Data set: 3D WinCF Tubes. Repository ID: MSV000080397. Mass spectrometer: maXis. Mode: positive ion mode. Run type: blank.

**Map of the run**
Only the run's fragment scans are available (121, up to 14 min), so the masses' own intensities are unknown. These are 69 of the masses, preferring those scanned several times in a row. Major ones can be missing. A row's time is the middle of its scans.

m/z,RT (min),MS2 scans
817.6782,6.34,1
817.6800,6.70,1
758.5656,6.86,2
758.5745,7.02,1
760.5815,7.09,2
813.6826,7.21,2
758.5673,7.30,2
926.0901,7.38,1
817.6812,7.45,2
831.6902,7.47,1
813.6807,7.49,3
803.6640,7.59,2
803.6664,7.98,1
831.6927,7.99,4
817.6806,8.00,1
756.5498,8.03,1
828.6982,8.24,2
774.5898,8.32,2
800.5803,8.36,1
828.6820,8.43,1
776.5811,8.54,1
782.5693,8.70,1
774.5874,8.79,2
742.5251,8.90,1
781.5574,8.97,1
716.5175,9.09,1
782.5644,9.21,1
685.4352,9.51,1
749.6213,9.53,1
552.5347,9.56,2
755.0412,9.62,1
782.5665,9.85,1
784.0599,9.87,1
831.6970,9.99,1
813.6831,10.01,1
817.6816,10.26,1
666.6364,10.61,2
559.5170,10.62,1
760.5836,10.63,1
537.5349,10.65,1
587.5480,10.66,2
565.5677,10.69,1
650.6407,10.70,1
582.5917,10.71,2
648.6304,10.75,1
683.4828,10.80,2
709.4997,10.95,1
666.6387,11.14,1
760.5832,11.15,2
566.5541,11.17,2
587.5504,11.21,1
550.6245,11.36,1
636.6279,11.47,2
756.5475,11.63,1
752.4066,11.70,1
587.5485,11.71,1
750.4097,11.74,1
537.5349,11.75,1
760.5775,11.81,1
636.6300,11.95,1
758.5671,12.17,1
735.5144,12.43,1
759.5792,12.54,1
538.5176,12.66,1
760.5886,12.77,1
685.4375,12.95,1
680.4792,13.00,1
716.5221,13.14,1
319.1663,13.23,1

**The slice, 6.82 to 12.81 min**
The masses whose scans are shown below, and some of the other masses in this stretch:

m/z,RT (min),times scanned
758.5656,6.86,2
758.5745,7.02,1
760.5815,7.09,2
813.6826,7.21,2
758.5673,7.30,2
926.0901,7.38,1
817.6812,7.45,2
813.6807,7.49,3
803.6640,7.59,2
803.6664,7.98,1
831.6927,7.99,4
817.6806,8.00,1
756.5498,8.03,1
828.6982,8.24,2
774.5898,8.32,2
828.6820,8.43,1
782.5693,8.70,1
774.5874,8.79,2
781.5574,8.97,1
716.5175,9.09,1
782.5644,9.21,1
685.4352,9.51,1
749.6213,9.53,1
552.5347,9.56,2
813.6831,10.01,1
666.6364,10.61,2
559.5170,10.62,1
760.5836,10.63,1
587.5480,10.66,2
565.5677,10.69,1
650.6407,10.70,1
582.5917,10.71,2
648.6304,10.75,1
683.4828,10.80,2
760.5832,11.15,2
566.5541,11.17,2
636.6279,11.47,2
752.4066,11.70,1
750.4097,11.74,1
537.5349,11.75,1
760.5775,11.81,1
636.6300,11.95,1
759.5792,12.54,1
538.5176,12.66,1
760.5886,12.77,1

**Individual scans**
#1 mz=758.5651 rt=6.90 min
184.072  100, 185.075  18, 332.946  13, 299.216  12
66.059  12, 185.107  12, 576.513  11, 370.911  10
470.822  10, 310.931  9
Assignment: Level 3: PC 34:2 | C42H80NO8P | [M+H]+.

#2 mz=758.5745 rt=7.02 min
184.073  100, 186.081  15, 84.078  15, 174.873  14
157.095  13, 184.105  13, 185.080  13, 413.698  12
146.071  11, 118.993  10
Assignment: C42H81NO8P+; most likely C42H80NO8P as [M+H]+. No structure assigned. This scan alone may not settle the call.
Peak assignments:
  185.080 C9H13O4+

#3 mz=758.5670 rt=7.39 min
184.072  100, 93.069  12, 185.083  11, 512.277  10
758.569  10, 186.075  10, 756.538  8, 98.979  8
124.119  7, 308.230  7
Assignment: phosphatidylcholine; PC 34:2; C42H80NO8P; [M+H]+.
Peak assignments:
  93.069 C7H9+
  758.569 C42H81NO8P+ (precursor)

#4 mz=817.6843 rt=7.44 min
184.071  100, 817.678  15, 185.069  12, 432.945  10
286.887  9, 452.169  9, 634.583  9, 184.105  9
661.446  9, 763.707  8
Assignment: Ion formula probably C46H94N2O7P+. This scan alone may not settle the call.
Peak assignments:
  634.583 C37H81NO4P+
  817.678 C46H94N2O7P+ (precursor)

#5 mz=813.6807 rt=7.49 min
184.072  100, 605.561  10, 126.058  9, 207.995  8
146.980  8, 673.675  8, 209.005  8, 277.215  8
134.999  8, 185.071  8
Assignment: Probably SM 42:2;O2, C47H93N2O6P, as [M+H]+.
Peak assignments:
  277.215 C18H29O2+

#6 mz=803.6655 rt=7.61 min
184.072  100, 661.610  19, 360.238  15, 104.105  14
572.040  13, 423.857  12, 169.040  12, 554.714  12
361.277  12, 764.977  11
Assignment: A weak lead: SM 40:0;O4, C45H93N2O8P, [M+H-H2O]+.

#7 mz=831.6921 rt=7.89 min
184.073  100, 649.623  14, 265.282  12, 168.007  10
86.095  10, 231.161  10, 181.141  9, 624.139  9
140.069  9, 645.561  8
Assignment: Ion formula probably C47H96N2O7P+.
Peak assignments:
  86.095 C5H12N+
  140.069 C7H10NO2+

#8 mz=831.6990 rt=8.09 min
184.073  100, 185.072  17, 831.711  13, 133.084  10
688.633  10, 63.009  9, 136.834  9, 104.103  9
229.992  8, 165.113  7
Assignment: Ion formula probably C47H96N2O7P+.
Peak assignments:
  688.633 C41H87NO4P+

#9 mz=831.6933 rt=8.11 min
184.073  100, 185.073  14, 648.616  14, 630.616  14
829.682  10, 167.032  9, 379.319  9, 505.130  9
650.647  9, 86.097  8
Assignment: C47H96N2O7P+; most likely C47H92NO7P as [M+NH4]+. No structure assigned.
Peak assignments:
  86.097 C5H12N+
  167.032 C8H7O4+
  630.616 C42H80NO2+

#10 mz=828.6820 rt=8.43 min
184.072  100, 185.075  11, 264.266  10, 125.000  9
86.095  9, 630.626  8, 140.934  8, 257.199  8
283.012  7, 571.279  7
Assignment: Lipid: PC O-40:2 (C48H94NO7P, [M+H]+). Only the total of carbons and double bonds is known.
Peak assignments:
  86.095 C5H12N+
  125.000 C2H6O4P+
  264.266 C18H34N+

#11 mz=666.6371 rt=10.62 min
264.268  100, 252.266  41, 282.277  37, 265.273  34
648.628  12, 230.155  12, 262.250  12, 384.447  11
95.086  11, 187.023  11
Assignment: Probably Cer 42:1;O3, C42H83NO4, as [M+H]+.
Peak assignments:
  95.086 C7H11+
  252.266 C17H34N+
  262.250 C18H32N+
  264.268 C18H34N+
  282.277 C18H36NO+
  648.628 C42H82NO3+

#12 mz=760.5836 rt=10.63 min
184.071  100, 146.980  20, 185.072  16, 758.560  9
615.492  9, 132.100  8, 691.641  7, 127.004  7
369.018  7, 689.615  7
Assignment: Composition C42H83NO8P+; not identified further. Likely class: Glycerophospholipids.

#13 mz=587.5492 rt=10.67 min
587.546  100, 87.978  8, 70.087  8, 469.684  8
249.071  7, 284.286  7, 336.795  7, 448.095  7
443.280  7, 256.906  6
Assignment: Ion formula probably C36H72N2NaO2+. This ion alone may not settle the call.

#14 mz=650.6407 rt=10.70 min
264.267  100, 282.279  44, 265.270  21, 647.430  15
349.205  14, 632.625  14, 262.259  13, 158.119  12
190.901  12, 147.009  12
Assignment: Level 3: Cer 18:1;O2/24:0 | C42H83NO3 | [M+H]+. Double-bond positions are not determined.
Peak assignments:
  264.267 C18H34N+
  282.279 C18H36NO+

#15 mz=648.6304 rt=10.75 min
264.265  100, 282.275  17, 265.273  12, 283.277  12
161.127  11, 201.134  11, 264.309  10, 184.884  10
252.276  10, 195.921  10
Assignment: Lipid: Cer 18:1;O2/24:1 (C42H81NO3, [M+H]+). Double-bond positions are not determined.
Peak assignments:
  264.265 C18H34N+

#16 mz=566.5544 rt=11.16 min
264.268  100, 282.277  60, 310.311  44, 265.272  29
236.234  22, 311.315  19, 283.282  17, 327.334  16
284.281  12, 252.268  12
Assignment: Probably Cer 36:1;O2, C36H71NO3, as [M+H]+. This scan alone may not settle the call.
Peak assignments:
  252.268 C17H34N+
  264.268 C18H34N+
  282.277 C18H36NO+
  310.311 C20H40NO+

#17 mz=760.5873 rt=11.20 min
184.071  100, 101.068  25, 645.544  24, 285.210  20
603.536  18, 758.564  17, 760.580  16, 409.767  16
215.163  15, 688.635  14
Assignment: Lipid: PC 34:1 (C42H82NO8P, [M+H]+).
Peak assignments:
  215.163 C12H23O3+
  603.536 C39H71O4+
  645.544 C41H73O5+
  760.580 C42H83NO8P+ (precursor)

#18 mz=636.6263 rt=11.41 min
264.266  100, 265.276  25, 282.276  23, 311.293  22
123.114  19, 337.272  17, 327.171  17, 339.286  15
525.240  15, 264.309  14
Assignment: [M+H]+ of Cer 18:1;O2/23:0, C41H81NO3 (rule-based lipid annotation).
Peak assignments:
  264.266 C18H34N+
  282.276 C18H36NO+
  311.293 C20H39O2+
  337.272 C21H37O3+
  339.286 C21H39O3+

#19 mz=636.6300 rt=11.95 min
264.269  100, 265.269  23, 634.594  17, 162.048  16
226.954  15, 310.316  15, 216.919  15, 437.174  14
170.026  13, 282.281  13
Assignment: [M+H]+ of Cer 18:1;O2/23:0, C41H81NO3 (rule-based lipid annotation).
Peak assignments:
  264.269 C18H34N+
  282.281 C18H36NO+

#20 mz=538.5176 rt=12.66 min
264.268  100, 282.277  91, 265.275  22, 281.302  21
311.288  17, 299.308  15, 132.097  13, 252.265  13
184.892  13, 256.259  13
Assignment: [M+H]+ of Cer 18:1;O2/16:0, C34H67NO3 (rule-based lipid annotation).
Peak assignments:
  264.268 C18H34N+
  282.277 C18H36NO+

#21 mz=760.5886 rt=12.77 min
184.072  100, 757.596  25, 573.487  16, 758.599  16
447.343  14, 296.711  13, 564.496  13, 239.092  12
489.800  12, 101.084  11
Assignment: PC 34:1, C42H82NO8P, [M+H]+; phosphatidylcholine by its class-specific fragments.
Peak assignments:
  239.092 C12H15O5+
  564.496 C35H66NO4+

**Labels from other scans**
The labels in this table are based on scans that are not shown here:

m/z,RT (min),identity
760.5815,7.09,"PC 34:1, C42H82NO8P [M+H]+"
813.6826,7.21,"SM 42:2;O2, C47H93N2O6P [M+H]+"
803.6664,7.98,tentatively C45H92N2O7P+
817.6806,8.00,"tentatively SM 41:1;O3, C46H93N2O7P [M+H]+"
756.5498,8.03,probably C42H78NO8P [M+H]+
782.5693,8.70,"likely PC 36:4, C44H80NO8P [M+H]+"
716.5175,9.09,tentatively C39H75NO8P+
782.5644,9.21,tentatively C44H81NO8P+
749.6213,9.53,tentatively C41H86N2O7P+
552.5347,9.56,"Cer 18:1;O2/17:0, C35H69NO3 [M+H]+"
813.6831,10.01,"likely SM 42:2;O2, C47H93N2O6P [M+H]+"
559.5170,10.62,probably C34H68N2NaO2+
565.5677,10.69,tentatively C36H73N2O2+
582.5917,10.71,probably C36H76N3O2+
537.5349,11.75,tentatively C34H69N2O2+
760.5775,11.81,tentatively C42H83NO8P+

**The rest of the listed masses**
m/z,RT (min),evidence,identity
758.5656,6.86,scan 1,"PC 34:2, C42H80NO8P [M+H]+"
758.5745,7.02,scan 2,probably C42H80NO8P [M+H]+
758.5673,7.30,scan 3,"PC 34:2, C42H80NO8P [M+H]+"
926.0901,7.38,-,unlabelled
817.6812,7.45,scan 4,tentatively C46H94N2O7P+
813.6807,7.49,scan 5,"likely SM 42:2;O2, C47H93N2O6P [M+H]+"
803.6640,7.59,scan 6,"tentatively SM 40:0;O4, C45H93N2O8P [M+H-H2O]+"
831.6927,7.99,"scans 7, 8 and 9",probably C47H92NO7P [M+NH4]+
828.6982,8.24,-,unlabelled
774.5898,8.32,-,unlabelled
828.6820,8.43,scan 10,"PC O-40:2, C48H94NO7P [M+H]+"
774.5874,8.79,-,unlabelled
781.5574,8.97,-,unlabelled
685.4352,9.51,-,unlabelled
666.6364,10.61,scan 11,"likely Cer 42:1;O3, C42H83NO4 [M+H]+"
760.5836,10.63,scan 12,C42H83NO8P+
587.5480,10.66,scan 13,tentatively C36H72N2NaO2+
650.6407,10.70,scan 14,"Cer 18:1;O2/24:0, C42H83NO3 [M+H]+"
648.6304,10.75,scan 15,"Cer 18:1;O2/24:1, C42H81NO3 [M+H]+"
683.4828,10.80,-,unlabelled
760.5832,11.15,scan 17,"PC 34:1, C42H82NO8P [M+H]+"
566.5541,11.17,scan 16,"likely Cer 36:1;O2, C36H71NO3 [M+H]+"
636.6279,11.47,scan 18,"Cer 18:1;O2/23:0, C41H81NO3 [M+H]+"
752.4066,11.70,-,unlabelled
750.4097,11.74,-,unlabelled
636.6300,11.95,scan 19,"Cer 18:1;O2/23:0, C41H81NO3 [M+H]+"
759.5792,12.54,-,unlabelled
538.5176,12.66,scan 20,"Cer 18:1;O2/16:0, C34H67NO3 [M+H]+"
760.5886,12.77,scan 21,"PC 34:1, C42H82NO8P [M+H]+"